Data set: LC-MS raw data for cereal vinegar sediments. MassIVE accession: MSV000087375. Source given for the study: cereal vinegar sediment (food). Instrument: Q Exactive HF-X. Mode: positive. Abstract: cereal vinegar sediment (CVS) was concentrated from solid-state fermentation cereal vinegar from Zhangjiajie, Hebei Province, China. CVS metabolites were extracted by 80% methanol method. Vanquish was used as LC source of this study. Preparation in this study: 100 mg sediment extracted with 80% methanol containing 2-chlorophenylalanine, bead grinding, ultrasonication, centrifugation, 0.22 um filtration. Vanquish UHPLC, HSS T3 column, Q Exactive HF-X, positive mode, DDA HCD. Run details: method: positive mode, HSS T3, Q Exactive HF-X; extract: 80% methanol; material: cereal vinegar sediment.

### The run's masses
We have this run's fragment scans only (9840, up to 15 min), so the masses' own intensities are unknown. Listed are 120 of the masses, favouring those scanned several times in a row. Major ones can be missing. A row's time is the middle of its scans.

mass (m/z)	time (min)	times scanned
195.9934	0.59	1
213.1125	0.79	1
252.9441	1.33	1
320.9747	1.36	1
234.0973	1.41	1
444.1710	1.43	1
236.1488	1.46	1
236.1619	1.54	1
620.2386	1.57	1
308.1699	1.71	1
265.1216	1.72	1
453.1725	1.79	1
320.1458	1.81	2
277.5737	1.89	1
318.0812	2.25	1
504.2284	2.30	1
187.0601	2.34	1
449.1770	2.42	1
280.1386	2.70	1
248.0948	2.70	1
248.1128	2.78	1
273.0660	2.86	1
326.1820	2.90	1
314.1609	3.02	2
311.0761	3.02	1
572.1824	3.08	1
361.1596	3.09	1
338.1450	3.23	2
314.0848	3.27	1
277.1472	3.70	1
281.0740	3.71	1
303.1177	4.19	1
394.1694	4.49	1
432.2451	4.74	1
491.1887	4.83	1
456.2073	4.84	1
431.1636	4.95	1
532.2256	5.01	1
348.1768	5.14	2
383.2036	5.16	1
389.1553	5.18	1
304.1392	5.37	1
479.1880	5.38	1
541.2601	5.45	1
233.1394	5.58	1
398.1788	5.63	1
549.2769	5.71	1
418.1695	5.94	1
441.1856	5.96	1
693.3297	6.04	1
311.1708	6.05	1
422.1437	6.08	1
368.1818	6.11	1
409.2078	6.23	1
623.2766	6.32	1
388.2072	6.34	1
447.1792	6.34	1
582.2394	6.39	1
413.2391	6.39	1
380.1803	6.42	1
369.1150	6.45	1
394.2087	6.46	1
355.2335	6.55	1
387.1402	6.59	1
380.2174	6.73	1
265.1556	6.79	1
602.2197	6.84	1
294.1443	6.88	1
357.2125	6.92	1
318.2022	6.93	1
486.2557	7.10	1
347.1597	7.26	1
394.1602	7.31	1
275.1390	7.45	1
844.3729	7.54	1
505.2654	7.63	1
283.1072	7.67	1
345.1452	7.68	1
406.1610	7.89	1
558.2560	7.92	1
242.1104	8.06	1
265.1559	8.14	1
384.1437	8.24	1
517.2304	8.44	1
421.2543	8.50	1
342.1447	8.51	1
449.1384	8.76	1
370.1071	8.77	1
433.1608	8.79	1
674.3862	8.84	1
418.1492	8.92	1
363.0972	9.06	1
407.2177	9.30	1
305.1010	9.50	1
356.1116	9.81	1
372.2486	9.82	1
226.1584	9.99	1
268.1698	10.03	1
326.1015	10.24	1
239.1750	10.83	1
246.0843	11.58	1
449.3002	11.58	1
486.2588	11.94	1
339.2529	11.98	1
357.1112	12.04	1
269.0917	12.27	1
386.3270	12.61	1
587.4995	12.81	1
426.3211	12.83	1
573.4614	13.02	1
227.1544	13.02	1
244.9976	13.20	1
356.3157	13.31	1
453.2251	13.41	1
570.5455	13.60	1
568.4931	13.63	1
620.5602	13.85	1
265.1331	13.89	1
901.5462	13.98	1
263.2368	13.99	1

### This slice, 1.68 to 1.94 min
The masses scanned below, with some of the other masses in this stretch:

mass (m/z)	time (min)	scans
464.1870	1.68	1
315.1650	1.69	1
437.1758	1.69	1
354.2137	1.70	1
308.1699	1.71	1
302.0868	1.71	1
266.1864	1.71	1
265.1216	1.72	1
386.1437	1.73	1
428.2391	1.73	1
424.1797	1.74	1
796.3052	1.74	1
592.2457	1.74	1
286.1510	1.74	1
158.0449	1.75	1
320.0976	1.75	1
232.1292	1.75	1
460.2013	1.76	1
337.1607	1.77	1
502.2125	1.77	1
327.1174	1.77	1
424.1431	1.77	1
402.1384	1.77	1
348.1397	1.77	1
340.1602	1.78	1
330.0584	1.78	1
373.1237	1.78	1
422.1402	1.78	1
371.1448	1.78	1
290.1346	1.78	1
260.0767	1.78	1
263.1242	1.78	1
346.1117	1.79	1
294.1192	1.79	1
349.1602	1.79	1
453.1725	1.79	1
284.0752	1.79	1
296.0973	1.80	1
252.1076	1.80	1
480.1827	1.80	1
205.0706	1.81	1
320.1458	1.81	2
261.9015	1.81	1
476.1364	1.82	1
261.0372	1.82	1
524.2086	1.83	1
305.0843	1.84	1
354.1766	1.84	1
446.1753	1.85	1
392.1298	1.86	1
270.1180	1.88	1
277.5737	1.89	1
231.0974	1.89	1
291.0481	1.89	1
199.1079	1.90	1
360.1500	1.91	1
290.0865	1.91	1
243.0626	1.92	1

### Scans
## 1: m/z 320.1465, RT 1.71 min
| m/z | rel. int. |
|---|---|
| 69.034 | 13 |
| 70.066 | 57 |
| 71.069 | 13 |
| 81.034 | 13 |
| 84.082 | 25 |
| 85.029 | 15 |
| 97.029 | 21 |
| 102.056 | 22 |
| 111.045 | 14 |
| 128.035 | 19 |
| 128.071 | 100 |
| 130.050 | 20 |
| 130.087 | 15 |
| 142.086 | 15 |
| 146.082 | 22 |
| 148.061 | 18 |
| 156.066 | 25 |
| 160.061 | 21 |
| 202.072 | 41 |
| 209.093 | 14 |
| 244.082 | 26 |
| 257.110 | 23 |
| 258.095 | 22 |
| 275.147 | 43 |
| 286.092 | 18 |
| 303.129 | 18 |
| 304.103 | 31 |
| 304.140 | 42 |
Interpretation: Best ion formula, uncertain: C12H22N3O7+. Another ion of the same compound would help confirm this.
Peaks: m/z 69.034 C4H5O+; m/z 70.066 C4H8N+; m/z 81.034 C5H5O+; m/z 84.082 C5H10N+; m/z 85.029 C4H5O2+; m/z 97.029 C5H5O2+; m/z 102.056 C4H8NO2+; m/z 111.045 C6H7O2+; m/z 128.035 C5H6NO3+ (C7H16N2O4 lost); m/z 128.071 C6H10NO2+ (C6H12N2O5 lost); m/z 130.050 C5H8NO3+ (C7H14N2O4 lost); m/z 130.087 C6H12NO2+ (C6H10N2O5 lost); m/z 142.086 C7H12NO2+ (C5H10N2O5 lost); m/z 146.082 C6H12NO3+ (C6H10N2O4 lost); m/z 148.061 C5H10NO4+ (C7H12N2O3 lost); m/z 156.066 C7H10NO3+ (C5H12N2O4 lost); m/z 160.061 C6H10NO4+ (C6H12N2O3 lost); m/z 202.072 C8H12NO5+ (C4H10N2O2 lost); m/z 209.093 C10H13N2O3+; m/z 244.082 C10H14NO6+ (C2H8N2O lost)

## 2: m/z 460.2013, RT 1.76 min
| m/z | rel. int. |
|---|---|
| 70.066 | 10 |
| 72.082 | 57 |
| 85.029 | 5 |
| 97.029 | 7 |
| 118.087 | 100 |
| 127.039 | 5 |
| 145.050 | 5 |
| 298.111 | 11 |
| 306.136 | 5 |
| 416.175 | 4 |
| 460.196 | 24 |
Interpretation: By mass alone: 127.039 C6H7O3+, 118.087 C5H12NO2+, 97.029 C5H5O2+, 72.082 C4H10N+, 70.066 C4H8N+. No formula scored well. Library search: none.

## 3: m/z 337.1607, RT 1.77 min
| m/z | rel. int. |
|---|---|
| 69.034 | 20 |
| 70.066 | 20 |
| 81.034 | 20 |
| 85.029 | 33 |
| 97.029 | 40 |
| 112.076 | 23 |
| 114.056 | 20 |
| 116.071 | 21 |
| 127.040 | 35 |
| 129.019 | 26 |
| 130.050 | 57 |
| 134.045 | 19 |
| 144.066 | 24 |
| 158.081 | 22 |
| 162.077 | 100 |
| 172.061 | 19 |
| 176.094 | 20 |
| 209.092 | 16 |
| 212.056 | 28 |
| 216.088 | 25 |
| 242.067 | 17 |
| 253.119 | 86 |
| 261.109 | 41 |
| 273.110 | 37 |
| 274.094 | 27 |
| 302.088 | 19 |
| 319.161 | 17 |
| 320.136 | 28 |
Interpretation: C13H25N2O8+; most likely C13H24N2O8 as [M+H]+. No structure assigned.
Peaks: m/z 69.034 C4H5O+; m/z 70.066 C4H8N+; m/z 81.034 C5H5O+; m/z 85.029 C4H5O2+; m/z 97.029 C5H5O2+; m/z 112.076 C6H10NO+; m/z 114.056 C5H8NO2+; m/z 116.071 C5H10NO2+; m/z 127.040 C6H7O3+; m/z 129.019 C5H5O4+; m/z 130.050 C5H8NO3+; m/z 134.045 C4H8NO4+; m/z 144.066 C6H10NO3+ (C7H15NO5 lost); m/z 158.081 C7H12NO3+ (C6H13NO5 lost); m/z 162.077 C6H12NO4+ (C7H13NO4 lost); m/z 172.061 C7H10NO4+ (C6H15NO4 lost); m/z 209.092 C10H13N2O3+; m/z 216.088 C9H14NO5+ (C4H11NO3 lost); m/z 242.067 C10H12NO6+; m/z 253.119 C12H17N2O4+; m/z 261.109 C10H17N2O6+ (C3H8O2 lost); m/z 273.110 C11H17N2O6+; m/z 274.094 C11H16NO7+; m/z 320.136 C13H22NO8+ (NH3 lost)

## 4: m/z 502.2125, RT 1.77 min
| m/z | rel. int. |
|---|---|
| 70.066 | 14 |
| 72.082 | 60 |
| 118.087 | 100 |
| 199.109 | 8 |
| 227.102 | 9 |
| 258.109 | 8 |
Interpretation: By mass alone: 118.087 C5H12NO2+, 72.082 C4H10N+, 70.066 C4H8N+. No formula scored well. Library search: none.

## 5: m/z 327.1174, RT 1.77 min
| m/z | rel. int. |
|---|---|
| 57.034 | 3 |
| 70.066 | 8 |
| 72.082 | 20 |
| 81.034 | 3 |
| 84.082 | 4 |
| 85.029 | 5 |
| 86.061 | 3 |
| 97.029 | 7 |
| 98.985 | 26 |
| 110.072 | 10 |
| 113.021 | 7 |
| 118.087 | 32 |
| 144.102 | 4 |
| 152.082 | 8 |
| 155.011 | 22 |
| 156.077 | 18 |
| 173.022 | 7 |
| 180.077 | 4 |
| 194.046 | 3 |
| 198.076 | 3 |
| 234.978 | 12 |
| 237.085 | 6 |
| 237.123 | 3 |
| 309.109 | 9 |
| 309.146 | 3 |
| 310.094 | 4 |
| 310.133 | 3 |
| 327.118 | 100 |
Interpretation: Mass differences fit H2O to 309.109. By mass alone: 156.077 C6H10N3O2+, 144.102 C7H14NO2+, 118.087 C5H12NO2+, 110.072 C5H8N3+, 97.029 C5H5O2+, 86.061 C4H8NO+, 85.029 C4H5O2+, 84.082 C5H10N+, 81.034 C5H5O+, 72.082 C4H10N+, 70.066 C4H8N+. Ranked ion formulas (unconfirmed): C13H16N6NaO3+ 0.24. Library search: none.

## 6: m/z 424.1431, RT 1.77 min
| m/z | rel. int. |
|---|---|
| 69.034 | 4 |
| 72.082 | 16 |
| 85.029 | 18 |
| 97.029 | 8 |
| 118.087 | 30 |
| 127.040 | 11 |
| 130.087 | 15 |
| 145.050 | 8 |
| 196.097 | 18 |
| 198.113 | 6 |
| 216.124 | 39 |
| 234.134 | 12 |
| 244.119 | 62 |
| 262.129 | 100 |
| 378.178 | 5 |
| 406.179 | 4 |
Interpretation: By mass alone: 145.050 C6H9O4+, 130.087 C6H12NO2+, 127.040 C6H7O3+, 118.087 C5H12NO2+, 97.029 C5H5O2+, 85.029 C4H5O2+, 72.082 C4H10N+. Ranked ion formulas (unconfirmed): C20H26NO7S+ 0.20. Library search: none.

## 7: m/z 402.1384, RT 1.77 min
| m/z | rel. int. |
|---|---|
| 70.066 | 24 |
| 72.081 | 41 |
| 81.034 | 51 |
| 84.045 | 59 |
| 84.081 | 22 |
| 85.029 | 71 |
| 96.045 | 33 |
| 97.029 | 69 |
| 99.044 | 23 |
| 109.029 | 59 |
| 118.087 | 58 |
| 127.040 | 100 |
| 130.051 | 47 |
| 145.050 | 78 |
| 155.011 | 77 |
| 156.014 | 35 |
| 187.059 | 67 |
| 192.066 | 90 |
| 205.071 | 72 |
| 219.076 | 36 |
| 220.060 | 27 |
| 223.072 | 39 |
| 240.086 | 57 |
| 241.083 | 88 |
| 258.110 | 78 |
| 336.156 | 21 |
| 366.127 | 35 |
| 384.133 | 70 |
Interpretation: Mass differences fit C6H10O5 to 240.086. By mass alone: 130.051 C5H8NO3+, 127.040 C6H7O3+, 118.087 C5H12NO2+, 109.029 C6H5O2+, 99.044 C5H7O2+, 97.029 C5H5O2+, 96.045 C5H6NO+, 85.029 C4H5O2+, 84.081 C5H10N+, 84.045 C4H6NO+, 81.034 C5H5O+, 72.081 C4H10N+, 70.066 C4H8N+. No formula scored well. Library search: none.

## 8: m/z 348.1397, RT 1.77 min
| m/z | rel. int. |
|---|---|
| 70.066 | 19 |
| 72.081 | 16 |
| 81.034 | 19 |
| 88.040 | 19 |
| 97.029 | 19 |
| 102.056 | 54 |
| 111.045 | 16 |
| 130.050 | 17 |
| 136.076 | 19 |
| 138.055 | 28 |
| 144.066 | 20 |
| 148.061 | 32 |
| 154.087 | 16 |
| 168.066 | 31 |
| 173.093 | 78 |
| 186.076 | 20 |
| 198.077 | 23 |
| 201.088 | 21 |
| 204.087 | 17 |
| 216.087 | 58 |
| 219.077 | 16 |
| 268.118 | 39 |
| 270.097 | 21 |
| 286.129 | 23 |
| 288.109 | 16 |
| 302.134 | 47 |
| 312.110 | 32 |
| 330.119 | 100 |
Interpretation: Best ion formula, uncertain: C13H22N3O8+.
Peaks: m/z 70.066 C4H8N+; m/z 72.081 C4H10N+; m/z 81.034 C5H5O+; m/z 88.040 C3H6NO2+; m/z 97.029 C5H5O2+; m/z 102.056 C4H8NO2+; m/z 111.045 C6H7O2+; m/z 130.050 C5H8NO3+; m/z 136.076 C8H10NO+; m/z 138.055 C7H8NO2+; m/z 144.066 C6H10NO3+; m/z 148.061 C5H10NO4+; m/z 154.087 C8H12NO2+ (C5H10N2O6 lost); m/z 168.066 C8H10NO3+ (C5H12N2O5 lost); m/z 173.093 C7H13N2O3+ (C6H9NO5 lost); m/z 186.076 C8H12NO4+ (C5H10N2O4 lost); m/z 198.077 C9H12NO4+ (C4H10N2O4 lost); m/z 201.088 C8H13N2O4+ (C5H9NO4 lost); m/z 204.087 C8H14NO5+ (C5H8N2O3 lost); m/z 216.087 C9H14NO5+ (C4H8N2O3 lost); m/z 219.077 C11H11N2O3+; m/z 288.109 C12H18NO7+ (CH4N2O lost)

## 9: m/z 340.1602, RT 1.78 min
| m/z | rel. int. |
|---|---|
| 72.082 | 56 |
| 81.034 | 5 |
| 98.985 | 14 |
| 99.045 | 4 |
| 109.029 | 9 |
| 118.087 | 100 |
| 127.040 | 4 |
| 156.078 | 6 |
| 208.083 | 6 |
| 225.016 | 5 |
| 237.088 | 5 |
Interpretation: Best ion formula, uncertain: C13H26NO9+. Another ion of the same compound would help confirm this.
Peaks: m/z 72.082 C4H10N+; m/z 81.034 C5H5O+; m/z 99.045 C5H7O2+; m/z 109.029 C6H5O2+; m/z 118.087 C5H12NO2+; m/z 127.040 C6H7O3+; m/z 208.083 C7H14NO6+ (C6H12O3 lost)

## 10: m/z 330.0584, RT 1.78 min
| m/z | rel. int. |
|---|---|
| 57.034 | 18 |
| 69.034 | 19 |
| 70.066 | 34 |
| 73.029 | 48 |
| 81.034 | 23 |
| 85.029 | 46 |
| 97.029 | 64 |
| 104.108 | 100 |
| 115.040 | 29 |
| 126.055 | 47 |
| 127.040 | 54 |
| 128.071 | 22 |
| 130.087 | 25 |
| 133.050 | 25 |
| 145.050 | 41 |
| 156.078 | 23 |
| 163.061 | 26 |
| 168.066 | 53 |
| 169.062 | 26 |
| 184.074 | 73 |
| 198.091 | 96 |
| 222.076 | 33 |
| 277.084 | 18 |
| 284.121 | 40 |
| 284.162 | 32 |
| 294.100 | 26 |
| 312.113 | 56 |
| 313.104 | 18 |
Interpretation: By mass alone: 169.062 C7H9N2O3+, 163.061 C6H11O5+, 156.078 C6H10N3O2+, 145.050 C6H9O4+, 133.050 C5H9O4+, 130.087 C6H12NO2+, 128.071 C6H10NO2+, 127.040 C6H7O3+, 126.055 C6H8NO2+, 115.040 C5H7O3+, 104.108 C5H14NO+, 97.029 C5H5O2+, 85.029 C4H5O2+, 73.029 C3H5O2+, 70.066 C4H8N+, 69.034 C4H5O+. No formula scored well. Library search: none.

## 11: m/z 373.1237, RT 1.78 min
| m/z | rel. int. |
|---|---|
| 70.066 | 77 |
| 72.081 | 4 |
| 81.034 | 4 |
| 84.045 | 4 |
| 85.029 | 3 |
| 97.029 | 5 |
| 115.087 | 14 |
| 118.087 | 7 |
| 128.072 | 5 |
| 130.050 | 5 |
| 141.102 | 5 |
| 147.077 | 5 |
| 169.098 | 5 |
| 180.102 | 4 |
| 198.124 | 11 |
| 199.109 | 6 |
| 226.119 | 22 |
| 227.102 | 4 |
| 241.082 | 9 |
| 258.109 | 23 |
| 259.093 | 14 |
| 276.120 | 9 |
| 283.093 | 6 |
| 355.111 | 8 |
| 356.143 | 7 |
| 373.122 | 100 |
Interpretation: Mass differences fit C5H8O4 to 241.082. By mass alone: 169.098 C8H13N2O2+, 147.077 C5H11N2O3+, 141.102 C7H13N2O+, 130.050 C5H8NO3+, 128.072 C6H10NO2+, 118.087 C5H12NO2+, 115.087 C5H11N2O+, 97.029 C5H5O2+, 72.081 C4H10N+, 70.066 C4H8N+. No formula scored well. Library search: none.

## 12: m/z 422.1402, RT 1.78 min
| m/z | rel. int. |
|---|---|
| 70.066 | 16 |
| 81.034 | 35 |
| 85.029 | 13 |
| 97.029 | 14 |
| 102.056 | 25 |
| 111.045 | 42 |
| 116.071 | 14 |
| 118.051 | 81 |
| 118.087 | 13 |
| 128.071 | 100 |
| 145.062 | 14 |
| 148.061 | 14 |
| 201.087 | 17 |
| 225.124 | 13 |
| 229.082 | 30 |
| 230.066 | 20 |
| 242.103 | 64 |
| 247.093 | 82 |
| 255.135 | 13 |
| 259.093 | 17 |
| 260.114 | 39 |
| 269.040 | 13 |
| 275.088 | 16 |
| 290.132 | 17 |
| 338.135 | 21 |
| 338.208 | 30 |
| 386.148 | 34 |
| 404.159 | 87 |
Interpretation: C15H24N3O11+; most likely C15H23N3O11 as [M+H]+. No structure assigned.
Peaks: m/z 70.066 C4H8N+; m/z 81.034 C5H5O+; m/z 85.029 C4H5O2+; m/z 97.029 C5H5O2+; m/z 102.056 C4H8NO2+; m/z 111.045 C6H7O2+; m/z 116.071 C5H10NO2+; m/z 118.051 C4H8NO3+; m/z 118.087 C5H12NO2+; m/z 128.071 C6H10NO2+; m/z 145.062 C5H9N2O3+; m/z 148.061 C5H10NO4+; m/z 201.087 C8H13N2O4+; m/z 225.124 C11H17N2O3+ (C4H7NO8 lost); m/z 229.082 C9H13N2O5+ (C6H11NO6 lost); m/z 230.066 C9H12NO6+ (C6H12N2O5 lost); m/z 242.103 C11H16NO5+ (C4H8N2O6 lost); m/z 247.093 C9H15N2O6+ (C6H9NO5 lost); m/z 255.135 C12H19N2O4+ (C3H5NO7 lost); m/z 259.093 C10H15N2O6+ (C5H9NO5 lost); m/z 260.114 C11H18NO6+ (C4H6N2O5 lost); m/z 275.088 C10H15N2O7+ (C5H9NO4 lost)

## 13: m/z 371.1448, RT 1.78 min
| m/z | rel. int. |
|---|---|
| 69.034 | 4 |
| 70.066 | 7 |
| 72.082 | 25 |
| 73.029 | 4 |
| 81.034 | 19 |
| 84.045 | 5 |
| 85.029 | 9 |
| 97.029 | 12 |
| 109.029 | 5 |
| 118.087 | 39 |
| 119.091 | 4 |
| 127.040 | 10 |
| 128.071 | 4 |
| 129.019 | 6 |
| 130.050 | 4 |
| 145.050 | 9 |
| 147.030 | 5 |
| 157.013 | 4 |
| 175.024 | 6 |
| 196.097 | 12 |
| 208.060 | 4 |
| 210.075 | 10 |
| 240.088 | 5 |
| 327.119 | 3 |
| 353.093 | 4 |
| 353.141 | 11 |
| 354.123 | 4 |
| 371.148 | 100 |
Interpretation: Ranked ion formulas (unconfirmed): C16H23N2O8+ 0.50. The first would be C16H22N2O8 as [M+H]+. If C16H23N2O8+: assigned ions: 327.119 C14H19N2O7+, 240.088 C11H14NO5+, 208.060 C10H10NO4+, 196.097 C10H14NO3+, 175.024 C6H7O6+, 157.013 C6H5O5+, 147.030 C5H7O5+, 145.050 C6H9O4+, 130.050 C5H8NO3+, 129.019 C5H5O4+, 128.071 C6H10NO2+, 127.040 C6H7O3+, 118.087 C5H12NO2+, 109.029 C6H5O2+, 97.029 C5H5O2+, 85.029 C4H5O2+, 84.045 C4H6NO+, 81.034 C5H5O+, 73.029 C3H5O2+, 72.082 C4H10N+, 70.066 C4H8N+, 69.034 C4H5O+. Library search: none.

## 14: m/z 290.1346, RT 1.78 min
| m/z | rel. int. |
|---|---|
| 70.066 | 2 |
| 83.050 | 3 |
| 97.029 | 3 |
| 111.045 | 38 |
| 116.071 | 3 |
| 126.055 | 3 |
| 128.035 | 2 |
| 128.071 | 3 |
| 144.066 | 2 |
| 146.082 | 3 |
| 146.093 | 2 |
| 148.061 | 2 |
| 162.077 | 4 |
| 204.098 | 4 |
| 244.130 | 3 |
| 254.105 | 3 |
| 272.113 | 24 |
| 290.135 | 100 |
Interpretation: Best ion formula, uncertain: C11H20N3O6+.
Peaks: m/z 70.066 C4H8N+; m/z 83.050 C5H7O+; m/z 97.029 C5H5O2+ (C6H15N3O4 lost); m/z 111.045 C6H7O2+ (C5H13N3O4 lost); m/z 116.071 C5H10NO2+ (C6H10N2O4 lost); m/z 126.055 C6H8NO2+ (C5H12N2O4 lost); m/z 128.035 C5H6NO3+ (C6H14N2O3 lost); m/z 128.071 C6H10NO2+ (C5H10N2O4 lost); m/z 144.066 C6H10NO3+ (C5H10N2O3 lost); m/z 146.082 C6H12NO3+ (C5H8N2O3 lost); m/z 146.093 C5H12N3O2+ (C6H8O4 lost); m/z 148.061 C5H10NO4+ (C6H10N2O2 lost); m/z 162.077 C6H12NO4+ (C5H8N2O2 lost); m/z 204.098 C7H14N3O4+ (C4H6O2 lost); m/z 244.130 C10H18N3O4+ (CH2O2 lost); m/z 290.135 C11H20N3O6+ (precursor)

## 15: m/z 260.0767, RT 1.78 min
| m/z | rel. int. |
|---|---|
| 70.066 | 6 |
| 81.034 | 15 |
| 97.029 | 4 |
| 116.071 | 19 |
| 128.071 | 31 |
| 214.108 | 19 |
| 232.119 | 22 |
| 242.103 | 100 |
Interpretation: The ion is C10H14NO7+. Another ion of the same compound would help confirm this.

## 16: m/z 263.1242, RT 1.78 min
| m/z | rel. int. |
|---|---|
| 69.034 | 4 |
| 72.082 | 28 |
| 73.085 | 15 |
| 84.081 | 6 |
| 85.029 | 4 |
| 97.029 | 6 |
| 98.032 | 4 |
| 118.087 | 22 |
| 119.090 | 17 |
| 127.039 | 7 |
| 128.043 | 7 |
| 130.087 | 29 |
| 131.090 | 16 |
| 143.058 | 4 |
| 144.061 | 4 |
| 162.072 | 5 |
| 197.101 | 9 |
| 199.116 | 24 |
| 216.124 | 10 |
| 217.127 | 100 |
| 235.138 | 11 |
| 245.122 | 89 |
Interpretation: By mass alone: 130.087 C6H12NO2+, 127.039 C6H7O3+, 118.087 C5H12NO2+, 97.029 C5H5O2+, 84.081 C5H10N+, 72.082 C4H10N+. No formula scored well. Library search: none.

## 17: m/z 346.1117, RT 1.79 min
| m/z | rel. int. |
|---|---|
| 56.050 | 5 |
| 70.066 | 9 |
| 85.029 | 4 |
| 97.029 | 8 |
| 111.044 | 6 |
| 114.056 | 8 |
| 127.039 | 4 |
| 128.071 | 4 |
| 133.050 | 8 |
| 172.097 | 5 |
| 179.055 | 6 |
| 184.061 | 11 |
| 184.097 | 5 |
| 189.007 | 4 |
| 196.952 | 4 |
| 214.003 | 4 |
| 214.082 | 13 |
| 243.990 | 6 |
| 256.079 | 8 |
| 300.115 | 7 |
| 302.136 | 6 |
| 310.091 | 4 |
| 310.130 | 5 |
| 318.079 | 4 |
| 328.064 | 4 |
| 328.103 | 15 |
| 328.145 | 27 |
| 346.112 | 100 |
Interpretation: Best ion formula, uncertain: C12H21NNaO9+.
Peaks: m/z 56.050 C3H6N+; m/z 70.066 C4H8N+; m/z 85.029 C4H5O2+; m/z 97.029 C5H5O2+; m/z 111.044 C6H7O2+; m/z 114.056 C5H8NO2+; m/z 127.039 C6H7O3+; m/z 128.071 C6H10NO2+; m/z 133.050 C5H9O4+; m/z 172.097 C8H14NO3+ (C4H7NaO6 lost); m/z 184.061 C8H10NO4+; m/z 184.097 C9H14NO3+ (C3H7NaO6 lost); m/z 346.112 C12H21NNaO9+ (precursor)

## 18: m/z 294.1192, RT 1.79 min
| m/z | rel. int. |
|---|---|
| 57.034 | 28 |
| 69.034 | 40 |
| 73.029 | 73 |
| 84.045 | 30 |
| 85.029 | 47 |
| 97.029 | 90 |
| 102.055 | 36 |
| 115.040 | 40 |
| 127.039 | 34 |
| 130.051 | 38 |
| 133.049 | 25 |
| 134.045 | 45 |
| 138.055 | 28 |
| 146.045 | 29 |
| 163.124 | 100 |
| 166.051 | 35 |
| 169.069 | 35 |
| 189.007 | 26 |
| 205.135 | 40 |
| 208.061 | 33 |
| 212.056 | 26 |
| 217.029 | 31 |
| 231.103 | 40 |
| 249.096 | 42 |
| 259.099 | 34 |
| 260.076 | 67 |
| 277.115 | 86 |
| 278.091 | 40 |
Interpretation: Best ion formula, uncertain: C11H20NO8+.
Peaks: m/z 57.034 C3H5O+; m/z 69.034 C4H5O+; m/z 73.029 C3H5O2+; m/z 84.045 C4H6NO+; m/z 85.029 C4H5O2+; m/z 97.029 C5H5O2+ (C6H15NO6 lost); m/z 102.055 C4H8NO2+ (C7H12O6 lost); m/z 115.040 C5H7O3+ (C6H13NO5 lost); m/z 127.039 C6H7O3+ (C5H13NO5 lost); m/z 130.051 C5H8NO3+ (C6H12O5 lost); m/z 133.049 C5H9O4+ (C6H11NO4 lost); m/z 134.045 C4H8NO4+ (C7H12O4 lost); m/z 138.055 C7H8NO2+; m/z 146.045 C5H8NO4+ (C6H12O4 lost); m/z 166.051 C8H8NO3+; m/z 208.061 C10H10NO4+; m/z 212.056 C9H10NO5+

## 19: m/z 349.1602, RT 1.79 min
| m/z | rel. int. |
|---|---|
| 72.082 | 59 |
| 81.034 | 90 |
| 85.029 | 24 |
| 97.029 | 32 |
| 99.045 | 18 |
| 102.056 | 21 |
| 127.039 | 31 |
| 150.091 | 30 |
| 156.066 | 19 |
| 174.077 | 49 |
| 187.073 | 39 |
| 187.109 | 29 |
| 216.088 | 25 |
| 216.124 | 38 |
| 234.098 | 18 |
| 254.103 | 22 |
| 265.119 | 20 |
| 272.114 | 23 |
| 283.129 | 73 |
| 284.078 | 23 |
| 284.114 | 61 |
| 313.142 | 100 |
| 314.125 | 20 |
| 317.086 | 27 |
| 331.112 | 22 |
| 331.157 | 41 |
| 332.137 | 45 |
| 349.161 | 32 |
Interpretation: Best ion formula, uncertain: C14H25N2O8+. Another ion of the same compound would help confirm this.
Peaks: m/z 72.082 C4H10N+; m/z 81.034 C5H5O+; m/z 85.029 C4H5O2+; m/z 97.029 C5H5O2+; m/z 99.045 C5H7O2+; m/z 102.056 C4H8NO2+; m/z 127.039 C6H7O3+; m/z 150.091 C9H12NO+ (C5H13NO7 lost); m/z 156.066 C7H10NO3+ (C7H15NO5 lost); m/z 174.077 C7H12NO4+ (C7H13NO4 lost); m/z 187.073 C7H11N2O4+ (C7H14O4 lost); m/z 187.109 C8H15N2O3+ (C6H10O5 lost); m/z 216.088 C9H14NO5+ (C5H11NO3 lost); m/z 216.124 C10H18NO4+ (C4H7NO4 lost); m/z 234.098 C9H16NO6+ (C5H9NO2 lost); m/z 254.103 C12H16NO5+; m/z 265.119 C13H17N2O4+; m/z 272.114 C12H18NO6+ (C2H7NO2 lost); m/z 284.114 C13H18NO6+; m/z 313.142 C14H21N2O6+ (2 H2O lost); m/z 314.125 C14H20NO7+ (H2O + NH3 lost); m/z 349.161 C14H25N2O8+ (precursor)

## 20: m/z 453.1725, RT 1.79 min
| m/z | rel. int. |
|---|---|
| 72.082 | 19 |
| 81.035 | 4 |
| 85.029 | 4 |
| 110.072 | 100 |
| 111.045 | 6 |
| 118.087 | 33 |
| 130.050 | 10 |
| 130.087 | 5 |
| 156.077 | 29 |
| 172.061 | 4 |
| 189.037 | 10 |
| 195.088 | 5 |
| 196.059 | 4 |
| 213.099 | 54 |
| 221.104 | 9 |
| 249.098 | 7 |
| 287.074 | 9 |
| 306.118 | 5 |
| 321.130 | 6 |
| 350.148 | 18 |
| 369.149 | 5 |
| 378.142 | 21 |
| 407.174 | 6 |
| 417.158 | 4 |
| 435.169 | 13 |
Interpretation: C18H25N6O8+; most likely C18H24N6O8 as [M+H]+. No structure assigned. Likely class: Polypeptides.
Structure candidates, most likely first: O=C(O)CCC(NC(=O)C1CCC(=O)N1)C(=O)NC(Cc1cnc[nH]1)C(=O)NCC(=O)O as [M+H]+ (in silico): 0.17; NC(CCC(=O)O)C(=O)NC(CCC(=O)O)C(=O)NC(Cc1cnc[nH]1)C(=O)NCC(=O)O as [M+H-H2O]+ (in silico): 0.03; other: 0.80
Peaks: m/z 72.082 C4H10N+; m/z 81.035 C5H5O+; m/z 85.029 C4H5O2+; m/z 110.072 C5H8N3+; m/z 111.045 C6H7O2+; m/z 118.087 C5H12NO2+; m/z 130.050 C5H8NO3+; m/z 130.087 C6H12NO2+; m/z 156.077 C6H10N3O2+; m/z 172.061 C7H10NO4+; m/z 195.088 C8H11N4O2+; m/z 213.099 C8H13N4O3+; m/z 221.104 C10H13N4O2+; m/z 249.098 C10H17O7+; m/z 287.074 C8H11N6O6+ (C10H14O2 lost); m/z 321.130 C12H21N2O8+ (C6H4N4 lost); m/z 350.148 C15H20N5O5+ (C3H5NO3 lost); m/z 378.142 C16H20N5O6+ (C2H5NO2 lost)

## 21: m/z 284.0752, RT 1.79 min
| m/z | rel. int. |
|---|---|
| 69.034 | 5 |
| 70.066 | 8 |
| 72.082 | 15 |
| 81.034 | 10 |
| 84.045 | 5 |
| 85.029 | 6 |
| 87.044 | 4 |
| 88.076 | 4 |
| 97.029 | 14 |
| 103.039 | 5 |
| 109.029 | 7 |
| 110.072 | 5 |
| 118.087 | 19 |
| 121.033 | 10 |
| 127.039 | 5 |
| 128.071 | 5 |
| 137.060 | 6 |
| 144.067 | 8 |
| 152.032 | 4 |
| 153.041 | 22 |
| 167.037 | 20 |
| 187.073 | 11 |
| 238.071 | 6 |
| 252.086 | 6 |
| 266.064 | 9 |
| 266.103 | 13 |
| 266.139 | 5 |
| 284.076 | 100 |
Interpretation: Mass differences fit CH2O2 to 238.071. By mass alone: 144.067 C6H10NO3+, 128.071 C6H10NO2+, 127.039 C6H7O3+, 118.087 C5H12NO2+, 110.072 C5H8N3+, 109.029 C6H5O2+, 103.039 C4H7O3+, 97.029 C5H5O2+, 88.076 C4H10NO+, 87.044 C4H7O2+, 85.029 C4H5O2+, 84.045 C4H6NO+, 81.034 C5H5O+, 72.082 C4H10N+, 70.066 C4H8N+, 69.034 C4H5O+. No formula scored well. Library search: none.

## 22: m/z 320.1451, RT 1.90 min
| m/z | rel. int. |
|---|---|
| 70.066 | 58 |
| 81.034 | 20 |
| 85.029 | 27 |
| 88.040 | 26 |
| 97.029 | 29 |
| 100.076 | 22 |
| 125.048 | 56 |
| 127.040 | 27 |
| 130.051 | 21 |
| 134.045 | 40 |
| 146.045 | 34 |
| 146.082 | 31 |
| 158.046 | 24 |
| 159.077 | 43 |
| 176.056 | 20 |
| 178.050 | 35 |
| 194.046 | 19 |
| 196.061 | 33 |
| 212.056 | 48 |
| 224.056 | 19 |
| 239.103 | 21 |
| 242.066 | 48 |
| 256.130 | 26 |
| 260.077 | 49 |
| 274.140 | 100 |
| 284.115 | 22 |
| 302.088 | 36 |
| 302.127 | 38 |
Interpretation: C12H22N3O7+; most likely C12H21N3O7 as [M+H]+. No structure assigned. Likely class: Carboxylic acids and derivatives.
Peaks: m/z 70.066 C4H8N+; m/z 81.034 C5H5O+; m/z 85.029 C4H5O2+; m/z 88.040 C3H6NO2+; m/z 97.029 C5H5O2+; m/z 100.076 C5H10NO+; m/z 125.048 C6H7NO2+•; m/z 127.040 C6H7O3+ (C6H15N3O4 lost); m/z 130.051 C5H8NO3+ (C7H14N2O4 lost); m/z 134.045 C4H8NO4+ (C8H14N2O3 lost); m/z 146.045 C5H8NO4+ (C7H14N2O3 lost); m/z 146.082 C6H12NO3+ (C6H10N2O4 lost); m/z 158.046 C6H8NO4+ (C6H14N2O3 lost); m/z 159.077 C6H11N2O3+ (C6H11NO4 lost); m/z 176.056 C6H10NO5+ (C6H12N2O2 lost); m/z 178.050 C9H8NO3+; m/z 194.046 C9H8NO4+; m/z 196.061 C9H10NO4+; m/z 212.056 C9H10NO5+; m/z 224.056 C10H10NO5+; m/z 239.103 C11H15N2O4+; m/z 242.066 C10H12NO6+; m/z 256.130 C11H18N3O4+ (CH2O2 + H2O lost); m/z 260.077 C10H14NO7+ (C2H8N2 lost)

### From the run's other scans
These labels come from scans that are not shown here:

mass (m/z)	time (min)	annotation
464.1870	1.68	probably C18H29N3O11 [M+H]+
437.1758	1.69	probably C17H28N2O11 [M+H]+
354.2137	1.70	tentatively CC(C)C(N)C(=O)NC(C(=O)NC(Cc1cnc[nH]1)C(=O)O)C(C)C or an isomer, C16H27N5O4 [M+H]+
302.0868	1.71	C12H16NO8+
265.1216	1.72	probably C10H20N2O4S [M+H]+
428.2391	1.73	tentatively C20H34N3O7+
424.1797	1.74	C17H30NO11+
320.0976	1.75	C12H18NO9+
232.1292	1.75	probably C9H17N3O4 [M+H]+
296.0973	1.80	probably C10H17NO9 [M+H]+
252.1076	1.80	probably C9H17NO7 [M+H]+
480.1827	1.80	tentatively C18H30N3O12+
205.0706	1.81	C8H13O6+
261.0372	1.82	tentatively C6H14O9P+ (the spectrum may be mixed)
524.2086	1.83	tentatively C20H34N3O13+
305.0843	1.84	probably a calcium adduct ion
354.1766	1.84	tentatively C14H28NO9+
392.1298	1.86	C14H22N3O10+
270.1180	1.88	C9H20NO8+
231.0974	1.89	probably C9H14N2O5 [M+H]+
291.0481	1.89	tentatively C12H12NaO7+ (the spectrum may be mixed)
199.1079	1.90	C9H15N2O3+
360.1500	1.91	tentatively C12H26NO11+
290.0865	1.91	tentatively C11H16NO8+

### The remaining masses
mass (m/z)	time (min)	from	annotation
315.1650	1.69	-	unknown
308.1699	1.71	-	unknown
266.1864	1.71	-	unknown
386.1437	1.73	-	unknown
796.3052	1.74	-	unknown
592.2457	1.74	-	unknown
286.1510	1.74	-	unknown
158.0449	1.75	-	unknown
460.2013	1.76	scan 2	unknown
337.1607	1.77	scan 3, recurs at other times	probably C13H24N2O8 [M+H]+ (perhaps background, or a peak's tail)
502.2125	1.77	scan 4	unknown
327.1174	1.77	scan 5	unknown
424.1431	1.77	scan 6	unknown
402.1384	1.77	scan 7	unknown
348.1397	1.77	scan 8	tentatively C13H22N3O8+
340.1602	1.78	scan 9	tentatively C13H26NO9+
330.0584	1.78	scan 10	unknown
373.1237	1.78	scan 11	unknown
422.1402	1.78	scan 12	probably C15H23N3O11 [M+H]+
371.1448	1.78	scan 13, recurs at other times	unknown (perhaps background, or a peak's tail)
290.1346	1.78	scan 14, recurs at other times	tentatively C11H20N3O6+ (perhaps background, or a peak's tail)
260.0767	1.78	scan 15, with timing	probably [M+H-2H2O]+ of the molecule that gives 296.0973 (C10H17NO9)
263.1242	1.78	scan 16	unknown
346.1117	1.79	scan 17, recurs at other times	tentatively C12H21NNaO9+ (perhaps background, or a peak's tail)
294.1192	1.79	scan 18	tentatively C11H20NO8+
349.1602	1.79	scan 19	tentatively C14H25N2O8+
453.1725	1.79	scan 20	probably C18H24N6O8 [M+H]+
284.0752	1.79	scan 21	unknown
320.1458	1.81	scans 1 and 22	probably C12H21N3O7 [M+H]+
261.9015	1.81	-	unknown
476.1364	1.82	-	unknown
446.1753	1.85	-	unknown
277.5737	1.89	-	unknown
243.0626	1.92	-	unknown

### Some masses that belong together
- At 1.80 min, 2 masses probably come from one molecule, C10H17NO9: 296.0973 [M+H]+ and 260.0767 [M+H-2H2O]+.